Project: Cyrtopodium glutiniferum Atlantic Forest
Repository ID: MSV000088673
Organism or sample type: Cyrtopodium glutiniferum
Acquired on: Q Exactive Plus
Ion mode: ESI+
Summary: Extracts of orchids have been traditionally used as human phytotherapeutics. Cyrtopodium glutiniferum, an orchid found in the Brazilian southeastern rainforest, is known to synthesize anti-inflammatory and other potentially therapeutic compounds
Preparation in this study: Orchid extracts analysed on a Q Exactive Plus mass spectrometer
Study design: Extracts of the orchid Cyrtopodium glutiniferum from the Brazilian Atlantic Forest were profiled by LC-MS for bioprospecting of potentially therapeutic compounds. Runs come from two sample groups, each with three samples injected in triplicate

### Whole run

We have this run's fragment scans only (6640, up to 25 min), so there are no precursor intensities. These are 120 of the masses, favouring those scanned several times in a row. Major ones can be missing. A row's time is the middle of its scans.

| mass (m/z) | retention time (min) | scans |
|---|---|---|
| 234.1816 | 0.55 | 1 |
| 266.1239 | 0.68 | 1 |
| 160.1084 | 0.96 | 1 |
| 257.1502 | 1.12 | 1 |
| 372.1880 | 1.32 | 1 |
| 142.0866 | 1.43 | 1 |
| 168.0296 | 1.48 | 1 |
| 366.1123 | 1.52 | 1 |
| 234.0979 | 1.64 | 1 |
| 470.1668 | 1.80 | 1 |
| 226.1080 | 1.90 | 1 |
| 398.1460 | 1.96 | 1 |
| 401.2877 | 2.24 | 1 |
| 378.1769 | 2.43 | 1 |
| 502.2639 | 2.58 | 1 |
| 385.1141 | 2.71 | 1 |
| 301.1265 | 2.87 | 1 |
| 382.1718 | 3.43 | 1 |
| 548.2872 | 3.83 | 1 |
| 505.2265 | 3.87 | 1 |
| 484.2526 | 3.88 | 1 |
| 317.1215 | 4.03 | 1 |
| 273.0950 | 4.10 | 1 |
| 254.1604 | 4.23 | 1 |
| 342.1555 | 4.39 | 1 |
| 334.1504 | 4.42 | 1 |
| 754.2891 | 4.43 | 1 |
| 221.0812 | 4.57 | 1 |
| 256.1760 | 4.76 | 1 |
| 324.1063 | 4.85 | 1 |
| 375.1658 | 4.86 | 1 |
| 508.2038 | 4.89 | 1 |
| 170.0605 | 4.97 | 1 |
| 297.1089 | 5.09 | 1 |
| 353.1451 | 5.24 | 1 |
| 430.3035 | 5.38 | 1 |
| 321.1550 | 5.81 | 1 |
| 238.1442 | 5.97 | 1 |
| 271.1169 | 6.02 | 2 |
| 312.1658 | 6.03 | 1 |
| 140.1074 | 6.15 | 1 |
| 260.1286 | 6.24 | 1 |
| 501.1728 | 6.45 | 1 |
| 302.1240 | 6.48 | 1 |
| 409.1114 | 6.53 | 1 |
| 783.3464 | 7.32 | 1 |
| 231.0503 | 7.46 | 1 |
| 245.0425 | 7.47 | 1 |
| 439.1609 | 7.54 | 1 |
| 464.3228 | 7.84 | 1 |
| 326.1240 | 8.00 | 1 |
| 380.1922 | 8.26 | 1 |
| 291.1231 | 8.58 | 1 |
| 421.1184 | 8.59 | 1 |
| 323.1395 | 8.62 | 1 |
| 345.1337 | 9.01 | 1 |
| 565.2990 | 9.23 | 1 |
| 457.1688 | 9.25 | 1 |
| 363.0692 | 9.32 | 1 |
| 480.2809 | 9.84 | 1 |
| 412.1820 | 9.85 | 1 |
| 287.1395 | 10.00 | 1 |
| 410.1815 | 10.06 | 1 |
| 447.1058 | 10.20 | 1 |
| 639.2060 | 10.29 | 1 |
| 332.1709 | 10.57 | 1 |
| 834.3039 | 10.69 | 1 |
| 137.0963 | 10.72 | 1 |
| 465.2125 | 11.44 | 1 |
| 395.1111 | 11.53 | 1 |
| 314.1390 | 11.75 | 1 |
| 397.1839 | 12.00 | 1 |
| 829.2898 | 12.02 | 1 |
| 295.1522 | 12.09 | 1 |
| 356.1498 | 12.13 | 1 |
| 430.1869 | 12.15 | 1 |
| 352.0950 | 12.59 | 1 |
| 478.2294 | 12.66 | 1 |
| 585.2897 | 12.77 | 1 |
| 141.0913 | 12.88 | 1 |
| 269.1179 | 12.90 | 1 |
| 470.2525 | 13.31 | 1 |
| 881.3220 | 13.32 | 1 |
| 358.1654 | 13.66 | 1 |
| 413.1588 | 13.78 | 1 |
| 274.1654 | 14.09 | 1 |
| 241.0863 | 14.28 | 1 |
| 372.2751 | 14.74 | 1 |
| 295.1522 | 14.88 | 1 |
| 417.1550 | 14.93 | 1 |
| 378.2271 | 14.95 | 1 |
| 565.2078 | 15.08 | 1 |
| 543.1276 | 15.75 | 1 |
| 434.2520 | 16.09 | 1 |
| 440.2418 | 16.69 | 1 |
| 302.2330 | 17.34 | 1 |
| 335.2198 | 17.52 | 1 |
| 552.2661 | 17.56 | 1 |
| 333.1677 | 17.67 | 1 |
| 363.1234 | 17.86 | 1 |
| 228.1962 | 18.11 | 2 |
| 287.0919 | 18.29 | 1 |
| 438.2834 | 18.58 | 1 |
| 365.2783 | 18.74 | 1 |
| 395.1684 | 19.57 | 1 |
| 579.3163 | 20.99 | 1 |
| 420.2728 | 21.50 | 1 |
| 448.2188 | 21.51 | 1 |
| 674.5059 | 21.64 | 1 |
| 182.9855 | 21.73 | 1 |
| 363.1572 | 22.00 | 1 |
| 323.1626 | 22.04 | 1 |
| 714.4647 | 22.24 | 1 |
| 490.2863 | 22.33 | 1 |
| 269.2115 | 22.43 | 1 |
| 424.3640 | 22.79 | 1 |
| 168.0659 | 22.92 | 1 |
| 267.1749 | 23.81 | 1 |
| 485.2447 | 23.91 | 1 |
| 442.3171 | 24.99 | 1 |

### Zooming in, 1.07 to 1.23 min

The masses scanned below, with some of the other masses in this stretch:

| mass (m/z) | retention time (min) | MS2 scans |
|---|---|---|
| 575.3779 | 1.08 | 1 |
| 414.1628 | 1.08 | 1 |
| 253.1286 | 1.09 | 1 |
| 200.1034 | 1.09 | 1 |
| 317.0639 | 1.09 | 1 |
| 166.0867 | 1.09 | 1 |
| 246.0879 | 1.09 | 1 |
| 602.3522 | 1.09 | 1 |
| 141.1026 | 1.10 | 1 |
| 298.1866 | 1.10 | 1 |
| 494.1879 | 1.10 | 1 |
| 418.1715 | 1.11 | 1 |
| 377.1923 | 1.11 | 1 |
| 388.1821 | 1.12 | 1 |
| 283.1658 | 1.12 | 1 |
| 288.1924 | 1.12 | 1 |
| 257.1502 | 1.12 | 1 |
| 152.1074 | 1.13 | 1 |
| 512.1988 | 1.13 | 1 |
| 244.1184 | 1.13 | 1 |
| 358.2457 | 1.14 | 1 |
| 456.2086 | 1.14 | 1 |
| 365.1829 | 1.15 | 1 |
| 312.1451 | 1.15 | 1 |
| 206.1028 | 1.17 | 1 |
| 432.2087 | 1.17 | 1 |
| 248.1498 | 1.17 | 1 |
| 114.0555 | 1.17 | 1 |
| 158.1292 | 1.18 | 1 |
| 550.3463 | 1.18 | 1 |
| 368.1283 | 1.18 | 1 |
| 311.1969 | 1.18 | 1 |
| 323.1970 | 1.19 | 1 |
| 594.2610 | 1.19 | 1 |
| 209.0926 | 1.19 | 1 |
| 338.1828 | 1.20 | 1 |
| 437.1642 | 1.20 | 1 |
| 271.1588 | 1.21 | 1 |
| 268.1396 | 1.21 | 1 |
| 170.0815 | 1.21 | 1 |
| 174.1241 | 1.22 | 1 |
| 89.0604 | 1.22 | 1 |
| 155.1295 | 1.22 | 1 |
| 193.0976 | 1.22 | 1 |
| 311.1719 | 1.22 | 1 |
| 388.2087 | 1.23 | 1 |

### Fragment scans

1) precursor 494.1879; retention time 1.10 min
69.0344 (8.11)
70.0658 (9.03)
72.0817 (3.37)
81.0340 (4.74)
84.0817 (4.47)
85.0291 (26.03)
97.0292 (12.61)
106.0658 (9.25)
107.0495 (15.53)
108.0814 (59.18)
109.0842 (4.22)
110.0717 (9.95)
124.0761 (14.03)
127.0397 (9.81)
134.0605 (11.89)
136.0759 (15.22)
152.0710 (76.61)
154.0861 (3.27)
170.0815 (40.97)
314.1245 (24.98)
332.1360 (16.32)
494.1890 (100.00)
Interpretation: Tentatively Cc1ncc(COC2OC(CO)C(OC3OC(CO)C(O)C(O)C3O)C(O)C2O)c(CO)c1O or a related isomer (C20H31NO13, [M+H]+).
Annotated peaks: 69.0344: C4H5O+; 70.0658: C4H8N+; 72.0817: C4H10N+; 81.0340: C5H5O+; 84.0817: C5H10N+; 85.0291: C4H5O2+; 97.0292: C5H5O2+; 106.0658: C7H8N+; 107.0495: C7H7O+; 108.0814: C7H10N+; 124.0761: C7H10NO+; 127.0397: C6H7O3+; 134.0605: C8H8NO+; 136.0759: C8H10NO+; 152.0710: C8H10NO2+; 154.0861: C8H12NO2+; 170.0815: C8H12NO3+; 314.1245: C14H20NO7+ (C6H12O6 lost); 332.1360: C14H22NO8+ (C6H10O5 lost); 494.1890: precursor

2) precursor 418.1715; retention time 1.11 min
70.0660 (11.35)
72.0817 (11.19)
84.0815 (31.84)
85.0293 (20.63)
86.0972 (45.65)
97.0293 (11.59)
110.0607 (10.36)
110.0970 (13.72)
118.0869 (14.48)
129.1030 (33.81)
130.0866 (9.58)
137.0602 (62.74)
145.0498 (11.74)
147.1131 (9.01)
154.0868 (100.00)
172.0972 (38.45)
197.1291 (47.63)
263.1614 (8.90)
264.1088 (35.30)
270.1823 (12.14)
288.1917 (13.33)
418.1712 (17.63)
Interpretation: Likely formula C18H27NO10 ([M+H]+, ion C18H28NO10+).
Annotated peaks: 70.0660: C4H8N+; 72.0817: C4H10N+; 84.0815: C5H10N+; 85.0293: C4H5O2+; 86.0972: C5H12N+; 97.0293: C5H5O2+; 110.0607: C6H8NO+; 110.0970: C7H12N+; 118.0869: C5H12NO2+; 130.0866: C6H12NO2+; 137.0602: C8H9O2+; 145.0498: C6H9O4+; 154.0868: C8H12NO2+; 172.0972: C8H14NO3+; 264.1088: C10H18NO7+ (C8H10O3 lost); 418.1712: precursor

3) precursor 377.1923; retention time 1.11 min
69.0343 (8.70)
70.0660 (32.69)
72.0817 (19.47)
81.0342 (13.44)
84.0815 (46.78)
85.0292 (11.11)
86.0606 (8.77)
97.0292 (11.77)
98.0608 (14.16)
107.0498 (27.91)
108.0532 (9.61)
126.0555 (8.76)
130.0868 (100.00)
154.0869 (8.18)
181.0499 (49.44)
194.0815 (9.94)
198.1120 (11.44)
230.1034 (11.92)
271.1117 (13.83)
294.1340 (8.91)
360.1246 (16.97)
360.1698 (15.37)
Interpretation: Ion formula probably C16H29N2O8+.
Annotated peaks: 69.0343: C4H5O+; 70.0660: C4H8N+; 72.0817: C4H10N+; 81.0342: C5H5O+; 84.0815: C5H10N+; 85.0292: C4H5O2+; 86.0606: C4H8NO+; 97.0292: C5H5O2+; 98.0608: C5H8NO+; 107.0498: C7H7O+; 126.0555: C6H8NO2+; 130.0868: C6H12NO2+; 154.0869: C8H12NO2+; 181.0499: C9H9O4+; 194.0815: C10H12NO3+; 230.1034: C10H16NO5+ (C6H13NO3 lost)

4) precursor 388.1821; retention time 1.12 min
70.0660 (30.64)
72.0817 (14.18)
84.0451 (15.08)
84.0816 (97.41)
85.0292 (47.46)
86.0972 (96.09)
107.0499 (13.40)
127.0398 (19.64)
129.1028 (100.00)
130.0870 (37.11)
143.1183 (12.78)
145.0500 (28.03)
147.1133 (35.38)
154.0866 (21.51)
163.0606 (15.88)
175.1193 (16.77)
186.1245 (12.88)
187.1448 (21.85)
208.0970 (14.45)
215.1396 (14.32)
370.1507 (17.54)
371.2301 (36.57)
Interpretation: Small ions: 154.0866 C8H12NO2+, 147.1133 C6H15N2O2+, 145.0500 C6H9O4+, 143.1183 C7H15N2O+, 130.0870 C6H12NO2+, 129.1028 C6H13N2O+, 127.0398 C6H7O3+, 107.0499 C7H7O+, 86.0972 C5H12N+, 85.0292 C4H5O2+, 84.0816 C5H10N+, 84.0451 C4H6NO+, 70.0660 C4H8N+. Often a marker: 86.0972 (leucine or isoleucine immonium), 84.0816 (lysine or pipecolate immonium), 84.0451 (glutamate or glutamine fragment); isomers are possible.

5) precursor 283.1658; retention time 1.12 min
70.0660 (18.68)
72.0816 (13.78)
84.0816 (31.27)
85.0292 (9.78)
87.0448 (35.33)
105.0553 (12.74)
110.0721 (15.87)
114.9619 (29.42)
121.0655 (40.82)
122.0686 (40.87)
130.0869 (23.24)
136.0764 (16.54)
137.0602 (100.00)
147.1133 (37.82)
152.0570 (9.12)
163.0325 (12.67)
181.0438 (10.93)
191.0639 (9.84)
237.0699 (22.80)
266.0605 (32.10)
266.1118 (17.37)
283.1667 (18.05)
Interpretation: Likely formula C14H22N2O4 ([M+H]+, ion C14H23N2O4+).
Possible structures for C14H22N2O4 [M+H]+ (probability): COc1cc(CNCCCCC(N)C(=O)O)ccc1O 0.20; COc1cc(CNC(CCCCN)C(=O)O)ccc1O 0.11; other 0.69
Annotated peaks: 70.0660: C4H8N+; 72.0816: C4H10N+; 84.0816: C5H10N+ (C9H13NO4 lost); 85.0292: C4H5O2+ (C10H18N2O2 lost); 87.0448: C4H7O2+ (C10H16N2O2 lost); 105.0553: C4H9O3+ (C10H14N2O lost); 121.0655: C8H9O+ (C6H14N2O3 lost); 130.0869: C6H12NO2+ (C8H11NO2 lost); 136.0764: C8H10NO+ (C6H13NO3 lost); 137.0602: C8H9O2+ (C6H14N2O2 lost); 147.1133: C6H15N2O2+ (C8H8O2 lost); 283.1667: precursor

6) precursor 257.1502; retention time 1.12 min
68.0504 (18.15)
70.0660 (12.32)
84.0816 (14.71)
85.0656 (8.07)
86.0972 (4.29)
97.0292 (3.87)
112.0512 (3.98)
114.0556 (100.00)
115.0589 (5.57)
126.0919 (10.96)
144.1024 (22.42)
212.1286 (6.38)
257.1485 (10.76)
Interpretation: Ion formula probably C12H21N2O4+.
Annotated peaks: 68.0504: C4H6N+ (C8H15NO4 lost); 70.0660: C4H8N+ (C8H13NO4 lost); 84.0816: C5H10N+ (C7H11NO4 lost); 85.0656: C5H9O+ (C7H12N2O3 lost); 86.0972: C5H12N+ (C7H9NO4 lost); 114.0556: C5H8NO2+ (C7H13NO2 lost); 126.0919: C7H12NO+ (C5H9NO3 lost); 144.1024: C7H14NO2+ (C5H7NO2 lost); 212.1286: C11H18NO3+ (CH3NO lost); 257.1485: precursor

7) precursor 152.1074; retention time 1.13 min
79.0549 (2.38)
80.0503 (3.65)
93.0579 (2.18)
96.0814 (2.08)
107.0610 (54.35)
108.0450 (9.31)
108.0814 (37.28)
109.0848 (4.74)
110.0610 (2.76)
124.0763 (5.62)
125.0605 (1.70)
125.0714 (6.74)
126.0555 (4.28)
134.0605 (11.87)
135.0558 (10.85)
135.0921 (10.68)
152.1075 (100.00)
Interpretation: Likely formula C9H13NO ([M+H]+, ion C9H14NO+).

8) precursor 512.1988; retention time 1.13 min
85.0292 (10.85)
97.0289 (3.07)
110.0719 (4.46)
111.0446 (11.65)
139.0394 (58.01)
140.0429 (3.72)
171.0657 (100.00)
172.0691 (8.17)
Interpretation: Likely formula C20H30O14 ([M+NH4]+, ion C20H34NO14+). Class: Organooxygen compounds.
Annotated peaks: 85.0292: C4H5O2+; 111.0446: C6H7O2+; 139.0394: C7H7O3+; 171.0657: C8H11O4+

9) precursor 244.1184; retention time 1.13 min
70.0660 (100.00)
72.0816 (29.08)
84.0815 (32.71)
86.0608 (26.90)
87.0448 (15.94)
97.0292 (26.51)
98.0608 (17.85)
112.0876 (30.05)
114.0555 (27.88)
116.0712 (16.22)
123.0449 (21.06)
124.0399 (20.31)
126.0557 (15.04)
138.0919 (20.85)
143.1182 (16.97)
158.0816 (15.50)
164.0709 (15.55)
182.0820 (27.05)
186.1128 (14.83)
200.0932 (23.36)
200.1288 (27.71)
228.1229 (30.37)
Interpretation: Likely formula C11H17NO5 ([M+H]+, ion C11H18NO5+).
Annotated peaks: 70.0660: C4H8N+ (C7H10O5 lost); 72.0816: C4H10N+ (C7H8O5 lost); 84.0815: C5H10N+ (C6H8O5 lost); 86.0608: C4H8NO+ (C7H10O4 lost); 87.0448: C4H7O2+ (C7H11NO3 lost); 97.0292: C5H5O2+ (C6H13NO3 lost); 98.0608: C5H8NO+ (C6H10O4 lost); 114.0555: C5H8NO2+ (C6H10O3 lost); 116.0712: C5H10NO2+ (C6H8O3 lost); 123.0449: C7H7O2+ (C4H11NO3 lost); 124.0399: C6H6NO2+ (C5H12O3 lost); 126.0557: C6H8NO2+ (C5H10O3 lost); 138.0919: C8H12NO+ (C3H6O4 lost); 158.0816: C7H12NO3+ (C4H6O2 lost); 164.0709: C9H10NO2+; 182.0820: C9H12NO3+ (C2H6O2 lost); 186.1128: C9H16NO3+ (C2H2O2 lost); 200.0932: C9H14NO4+ (C2H4O lost); 200.1288: C10H18NO3+ (CO2 lost)

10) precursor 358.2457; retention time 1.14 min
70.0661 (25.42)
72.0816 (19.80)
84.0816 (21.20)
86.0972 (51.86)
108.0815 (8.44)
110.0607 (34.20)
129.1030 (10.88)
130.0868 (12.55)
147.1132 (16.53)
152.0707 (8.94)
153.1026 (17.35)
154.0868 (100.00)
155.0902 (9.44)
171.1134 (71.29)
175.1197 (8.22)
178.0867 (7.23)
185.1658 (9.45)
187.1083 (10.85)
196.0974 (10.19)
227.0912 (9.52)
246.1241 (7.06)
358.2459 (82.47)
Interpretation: Ranked ion formulas (unconfirmed): C16H32N5O4+, score 0.85. The first would be C16H31N5O4 as [M+H]+. Under C16H32N5O4+: assigned ions: 196.0974 C10H14NO3+, 187.1083 C8H15N2O3+, 185.1658 C10H21N2O+, 178.0867 C10H12NO2+, 175.1197 C6H15N4O2+, 171.1134 C8H15N2O2+, 154.0868 C8H12NO2+, 153.1026 C8H13N2O+, 152.0707 C8H10NO2+, 147.1132 C6H15N2O2+, 130.0868 C6H12NO2+, 129.1030 C6H13N2O+, 110.0607 C6H8NO+, 108.0815 C7H10N+, 86.0972 C5H12N+, 84.0816 C5H10N+, 72.0816 C4H10N+, 70.0661 C4H8N+.

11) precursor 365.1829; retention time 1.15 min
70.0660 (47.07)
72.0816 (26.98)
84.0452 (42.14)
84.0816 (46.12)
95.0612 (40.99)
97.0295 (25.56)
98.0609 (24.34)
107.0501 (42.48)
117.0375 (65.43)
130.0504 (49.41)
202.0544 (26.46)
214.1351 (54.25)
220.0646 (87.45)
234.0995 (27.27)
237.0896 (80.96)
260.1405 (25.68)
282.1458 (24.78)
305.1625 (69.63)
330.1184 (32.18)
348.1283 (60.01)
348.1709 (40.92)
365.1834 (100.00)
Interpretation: Neutral losses: C2H4O2 to 305.1625. Small ions: 130.0504 C5H8NO3+, 107.0501 C7H7O+, 98.0609 C5H8NO+, 95.0612 C5H7N2+, 84.0816 C5H10N+, 84.0452 C4H6NO+, 72.0816 C4H10N+. Often a marker: 84.0816 (lysine or pipecolate immonium), 84.0452 (glutamate or glutamine fragment); isomers are possible.

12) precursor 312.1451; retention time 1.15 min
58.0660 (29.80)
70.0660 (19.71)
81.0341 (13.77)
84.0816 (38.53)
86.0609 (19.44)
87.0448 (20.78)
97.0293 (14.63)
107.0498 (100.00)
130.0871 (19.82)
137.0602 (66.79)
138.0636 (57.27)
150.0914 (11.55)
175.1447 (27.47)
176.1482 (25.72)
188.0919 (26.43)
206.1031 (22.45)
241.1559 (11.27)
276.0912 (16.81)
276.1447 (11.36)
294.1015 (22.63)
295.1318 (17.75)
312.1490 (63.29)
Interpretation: Ion formula probably C15H22NO6+.
Annotated peaks: 58.0660: C3H8N+; 70.0660: C4H8N+; 81.0341: C5H5O+; 84.0816: C5H10N+; 86.0609: C4H8NO+; 87.0448: C4H7O2+; 97.0293: C5H5O2+; 107.0498: C7H7O+; 130.0871: C6H12NO2+ (C9H10O4 lost); 137.0602: C8H9O2+ (C7H13NO4 lost); 150.0914: C9H12NO+ (C6H10O5 lost); 188.0919: C8H14NO4+ (C7H8O2 lost); 206.1031: C8H16NO5+ (C7H6O lost); 312.1490: precursor

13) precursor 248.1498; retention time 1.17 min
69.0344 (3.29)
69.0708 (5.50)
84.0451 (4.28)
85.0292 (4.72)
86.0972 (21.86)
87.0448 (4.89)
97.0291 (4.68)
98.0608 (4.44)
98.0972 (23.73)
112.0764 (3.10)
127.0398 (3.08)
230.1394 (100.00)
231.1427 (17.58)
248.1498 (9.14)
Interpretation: Likely formula C11H21NO5 ([M+H]+, ion C11H22NO5+).
Possible structures for C11H21NO5 [M+H]+ (probability): OCC1OC(O)(CN2CCCCC2)C(O)C1O 0.12; 2-(hydroxymethyl)-6-piperidin-1-yloxane-3,4,5-triol, OCC1OC(N2CCCCC2)C(O)C(O)C1O 0.05; other 0.83
Annotated peaks: 69.0708: C5H9+ (C6H13NO5 lost); 84.0451: C4H6NO+ (C7H16O4 lost); 85.0292: C4H5O2+ (C7H17NO3 lost); 86.0972: C5H12N+ (C6H10O5 lost); 87.0448: C4H7O2+ (C7H15NO3 lost); 97.0291: C5H5O2+; 98.0608: C5H8NO+ (C6H14O4 lost); 98.0972: C6H12N+ (C5H10O5 lost); 230.1394: C11H20NO4+ (H2O lost); 248.1498: precursor

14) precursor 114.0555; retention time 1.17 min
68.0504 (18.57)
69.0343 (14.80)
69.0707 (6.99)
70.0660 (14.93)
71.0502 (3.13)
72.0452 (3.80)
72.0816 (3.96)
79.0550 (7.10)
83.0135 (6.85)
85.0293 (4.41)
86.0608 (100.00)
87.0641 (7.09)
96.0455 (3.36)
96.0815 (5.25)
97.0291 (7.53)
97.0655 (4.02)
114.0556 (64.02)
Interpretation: Likely formula C5H7NO2 ([M+H]+, ion C5H8NO2+).
Possible structures for C5H7NO2 [M+H]+ (probability): Glutarimide, O=C1CCCC(=O)N1 0.08; 3-methyl-1H-pyrrole-2,5-diol, Cc1cc(O)[nH]c1O 0.07; 4-cyanobutanoic acid, N#CCCCC(=O)O 0.04; other 0.81
Annotated peaks: 68.0504: C4H6N+ (CH2O2 lost); 69.0343: C4H5O+ (CH3NO lost); 70.0660: C4H8N+ (CO2 lost); 83.0135: C4H3O2+ (CH5N lost); 85.0293: C4H5O2+ (CH3N lost); 86.0608: C4H8NO+ (CO lost); 97.0291: C5H5O2+ (NH3 lost); 114.0556: precursor

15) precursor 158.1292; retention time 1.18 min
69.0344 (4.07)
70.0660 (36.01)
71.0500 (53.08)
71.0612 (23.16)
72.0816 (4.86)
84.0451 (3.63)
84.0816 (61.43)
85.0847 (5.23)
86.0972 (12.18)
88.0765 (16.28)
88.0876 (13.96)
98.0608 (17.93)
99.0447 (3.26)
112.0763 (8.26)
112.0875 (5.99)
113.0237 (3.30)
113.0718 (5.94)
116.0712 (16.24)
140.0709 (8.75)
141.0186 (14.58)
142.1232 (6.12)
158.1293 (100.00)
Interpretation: Likely formula C7H15N3O ([M+H]+, ion C7H16N3O+).
Annotated peaks: 69.0344: C4H5O+ (C3H11N3 lost); 70.0660: C4H8N+ (C3H8N2O lost); 71.0500: C4H7O+ (C3H9N3 lost); 71.0612: C3H7N2+ (C4H9NO lost); 72.0816: C4H10N+ (C3H6N2O lost); 84.0451: C4H6NO+ (C3H10N2 lost); 84.0816: C5H10N+ (C2H6N2O lost); 86.0972: C5H12N+ (C2H4N2O lost); 88.0765: C4H10NO+ (C3H6N2 lost); 88.0876: C3H10N3+ (C4H6O lost); 98.0608: C5H8NO+ (C2H8N2 lost); 112.0763: C6H10NO+ (CH6N2 lost); 112.0875: C5H10N3+ (C2H6O lost); 113.0718: C5H9N2O+ (C2H7N lost); 158.1293: precursor

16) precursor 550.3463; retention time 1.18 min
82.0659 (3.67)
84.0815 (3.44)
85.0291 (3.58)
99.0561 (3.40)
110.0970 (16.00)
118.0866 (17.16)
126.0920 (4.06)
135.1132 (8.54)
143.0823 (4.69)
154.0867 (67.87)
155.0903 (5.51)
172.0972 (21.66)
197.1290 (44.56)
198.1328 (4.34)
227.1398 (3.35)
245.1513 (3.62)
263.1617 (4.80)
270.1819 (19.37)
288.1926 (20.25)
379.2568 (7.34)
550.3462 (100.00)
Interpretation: Small ions: 172.0972 C8H14NO3+, 154.0867 C8H12NO2+, 143.0823 C6H11N2O2+, 135.1132 C5H15N2O2+, 126.0920 C7H12NO+, 118.0866 C5H12NO2+, 110.0970 C7H12N+, 99.0561 C4H7N2O+, 85.0291 C4H5O2+, 84.0815 C5H10N+, 82.0659 C5H8N+.

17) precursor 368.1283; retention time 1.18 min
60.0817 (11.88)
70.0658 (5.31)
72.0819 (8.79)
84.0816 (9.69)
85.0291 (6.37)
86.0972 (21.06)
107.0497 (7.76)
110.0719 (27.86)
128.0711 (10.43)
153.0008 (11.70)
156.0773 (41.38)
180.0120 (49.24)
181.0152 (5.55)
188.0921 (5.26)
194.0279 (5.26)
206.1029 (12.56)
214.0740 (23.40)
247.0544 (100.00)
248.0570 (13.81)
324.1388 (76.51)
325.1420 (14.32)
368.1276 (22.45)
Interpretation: Ranked ion formulas (unconfirmed): C16H22N3O5S+, score 0.68. The first would be C16H21N3O5S as [M+H]+. Under C16H22N3O5S+: assigned ions: 324.1388 C15H22N3O3S+, 247.0544 C12H11N2O2S+, 206.1029 C8H16NO5+, 194.0279 C9H8NO2S+, 188.0921 C8H14NO4+, 180.0120 C8H6NO2S+, 156.0773 C6H10N3O2+, 153.0008 C7H5O2S+, 128.0711 C6H10NO2+, 110.0719 C5H8N3+, 107.0497 C7H7O+, 86.0972 C5H12N+, 85.0291 C4H5O2+, 84.0816 C5H10N+, 72.0819 C4H10N+, 70.0658 C4H8N+, 60.0817 C3H10N+. Neutral losses: CO2 to 324.1388.

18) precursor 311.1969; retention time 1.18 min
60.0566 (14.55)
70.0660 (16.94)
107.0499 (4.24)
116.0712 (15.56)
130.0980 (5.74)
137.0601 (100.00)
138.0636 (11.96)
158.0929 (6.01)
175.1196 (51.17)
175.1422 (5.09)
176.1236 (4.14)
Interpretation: Small ions: 130.0980 C5H12N3O+, 116.0712 C5H10NO2+.

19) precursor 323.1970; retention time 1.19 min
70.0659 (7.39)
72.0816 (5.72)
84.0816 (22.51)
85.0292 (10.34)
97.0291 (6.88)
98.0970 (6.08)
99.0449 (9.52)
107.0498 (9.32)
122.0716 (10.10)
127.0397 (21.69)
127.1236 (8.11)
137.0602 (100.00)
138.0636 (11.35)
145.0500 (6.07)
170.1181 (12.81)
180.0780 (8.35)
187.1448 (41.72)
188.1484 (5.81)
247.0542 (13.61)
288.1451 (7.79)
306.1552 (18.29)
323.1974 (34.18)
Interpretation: Likely formula C17H26N2O4 ([M+H]+, ion C17H27N2O4+).
Annotated peaks: 70.0659: C4H8N+; 72.0816: C4H10N+; 84.0816: C5H10N+; 85.0292: C4H5O2+; 97.0291: C5H5O2+; 98.0970: C6H12N+; 99.0449: C5H7O2+; 107.0498: C7H7O+; 127.0397: C6H7O3+ (C11H20N2O lost); 127.1236: C7H15N2+ (C10H12O4 lost); 137.0602: C8H9O2+ (C9H18N2O2 lost); 145.0500: C6H9O4+ (C11H18N2 lost); 170.1181: C9H16NO2+ (C8H11NO2 lost); 187.1448: C9H19N2O2+ (C8H8O2 lost); 323.1974: precursor

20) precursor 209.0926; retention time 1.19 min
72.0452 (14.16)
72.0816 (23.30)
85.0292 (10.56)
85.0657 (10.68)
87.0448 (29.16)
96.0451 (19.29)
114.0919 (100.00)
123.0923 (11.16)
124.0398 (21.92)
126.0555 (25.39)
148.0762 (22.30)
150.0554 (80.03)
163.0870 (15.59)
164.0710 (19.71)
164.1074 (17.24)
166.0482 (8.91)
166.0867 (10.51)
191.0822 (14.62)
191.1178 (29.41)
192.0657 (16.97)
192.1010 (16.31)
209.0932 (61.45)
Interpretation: Composition C10H13N2O3+; not identified further.
Annotated peaks: 72.0452: C3H6NO+ (C7H7NO2 lost); 72.0816: C4H10N+ (C6H3NO3 lost); 85.0292: C4H5O2+ (C6H8N2O lost); 85.0657: C5H9O+ (C5H4N2O2 lost); 87.0448: C4H7O2+ (C6H6N2O lost); 96.0451: C5H6NO+ (C5H7NO2 lost); 123.0923: C7H11N2+ (C3H2O3 lost); 124.0398: C6H6NO2+ (C4H7NO lost); 126.0555: C6H8NO2+ (C4H5NO lost); 148.0762: C9H10NO+ (CH3NO2 lost); 150.0554: C8H8NO2+ (C2H5NO lost); 163.0870: C9H11N2O+ (CH2O2 lost); 164.0710: C9H10NO2+ (CH3NO lost); 166.0867: C9H12NO2+ (HNCO lost); 191.0822: C10H11N2O2+ (H2O lost); 192.0657: C10H10NO3+ (NH3 lost); 209.0932: precursor

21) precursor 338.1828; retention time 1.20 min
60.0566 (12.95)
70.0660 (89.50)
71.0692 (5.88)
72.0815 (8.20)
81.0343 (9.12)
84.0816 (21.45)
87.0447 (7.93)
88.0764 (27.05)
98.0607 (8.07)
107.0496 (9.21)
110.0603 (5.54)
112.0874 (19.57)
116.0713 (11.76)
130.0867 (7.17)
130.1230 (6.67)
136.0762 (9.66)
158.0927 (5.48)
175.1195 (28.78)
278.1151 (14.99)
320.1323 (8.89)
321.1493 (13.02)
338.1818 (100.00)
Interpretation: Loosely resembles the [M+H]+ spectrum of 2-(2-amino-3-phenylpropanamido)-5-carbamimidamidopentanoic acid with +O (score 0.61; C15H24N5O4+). Ranked ion formulas (unconfirmed): C15H24N5O4+, score 0.85. The first would be C15H23N5O4 as [M+H]+. Under C15H24N5O4+: fragment formulas: 278.1151 C13H16N3O4+, 175.1195 C6H15N4O2+, 158.0927 C6H12N3O2+, 136.0762 C8H10NO+, 130.1230 C7H16NO+, 130.0867 C6H12NO2+, 116.0713 C5H10NO2+, 112.0874 C5H10N3+, 110.0603 C6H8NO+, 107.0496 C7H7O+, 98.0607 C5H8NO+, 88.0764 C4H10NO+, 87.0447 C4H7O2+, 84.0816 C5H10N+, 81.0343 C5H5O+, 72.0815 C4H10N+, 70.0660 C4H8N+.

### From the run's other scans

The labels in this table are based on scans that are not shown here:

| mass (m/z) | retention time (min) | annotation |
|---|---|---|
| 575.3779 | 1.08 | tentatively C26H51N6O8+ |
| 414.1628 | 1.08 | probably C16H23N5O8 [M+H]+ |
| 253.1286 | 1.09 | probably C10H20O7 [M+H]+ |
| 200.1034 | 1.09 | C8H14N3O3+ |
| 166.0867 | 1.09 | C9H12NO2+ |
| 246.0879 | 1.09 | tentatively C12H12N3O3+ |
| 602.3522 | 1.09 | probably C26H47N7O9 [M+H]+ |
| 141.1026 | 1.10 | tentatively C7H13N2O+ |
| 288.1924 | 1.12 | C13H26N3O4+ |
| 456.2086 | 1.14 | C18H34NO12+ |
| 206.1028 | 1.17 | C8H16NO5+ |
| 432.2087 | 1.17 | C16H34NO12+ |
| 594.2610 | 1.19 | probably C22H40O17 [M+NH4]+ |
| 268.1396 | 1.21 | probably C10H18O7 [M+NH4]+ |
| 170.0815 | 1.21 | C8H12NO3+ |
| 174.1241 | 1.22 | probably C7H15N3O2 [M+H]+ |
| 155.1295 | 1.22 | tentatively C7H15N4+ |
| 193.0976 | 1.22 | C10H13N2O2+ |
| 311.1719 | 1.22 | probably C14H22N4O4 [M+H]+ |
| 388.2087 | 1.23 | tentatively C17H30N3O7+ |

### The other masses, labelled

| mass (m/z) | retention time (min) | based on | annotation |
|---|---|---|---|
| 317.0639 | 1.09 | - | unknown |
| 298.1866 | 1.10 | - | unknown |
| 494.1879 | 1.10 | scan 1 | tentatively Cc1ncc(COC2OC(CO)C(OC3OC(CO)C(O)C(O)C3O)C(O)C2O)c(CO)c1O or an isomer, C20H31NO13 [M+H]+ |
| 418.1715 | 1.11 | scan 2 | probably C18H27NO10 [M+H]+ |
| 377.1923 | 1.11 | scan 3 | tentatively C16H29N2O8+ |
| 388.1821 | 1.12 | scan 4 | unknown |
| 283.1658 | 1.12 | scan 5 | probably C14H22N2O4 [M+H]+ |
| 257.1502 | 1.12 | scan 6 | tentatively C12H21N2O4+ |
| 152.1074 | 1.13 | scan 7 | probably C9H13NO [M+H]+ |
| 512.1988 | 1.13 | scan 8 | probably C20H30O14 [M+NH4]+ |
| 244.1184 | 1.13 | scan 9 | probably C11H17NO5 [M+H]+ |
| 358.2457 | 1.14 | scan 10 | unknown |
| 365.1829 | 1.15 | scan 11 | unknown |
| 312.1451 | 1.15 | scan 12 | tentatively C15H22NO6+ |
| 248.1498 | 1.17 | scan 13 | probably C11H21NO5 [M+H]+ |
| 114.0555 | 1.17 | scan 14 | probably C5H7NO2 [M+H]+ |
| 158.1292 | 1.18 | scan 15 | probably C7H15N3O [M+H]+ |
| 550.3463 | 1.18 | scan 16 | unknown |
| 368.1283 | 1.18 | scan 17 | unknown |
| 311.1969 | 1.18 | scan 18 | unknown |
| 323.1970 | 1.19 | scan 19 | probably C17H26N2O4 [M+H]+ |
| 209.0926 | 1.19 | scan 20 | C10H13N2O3+ |
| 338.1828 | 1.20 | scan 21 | unknown |
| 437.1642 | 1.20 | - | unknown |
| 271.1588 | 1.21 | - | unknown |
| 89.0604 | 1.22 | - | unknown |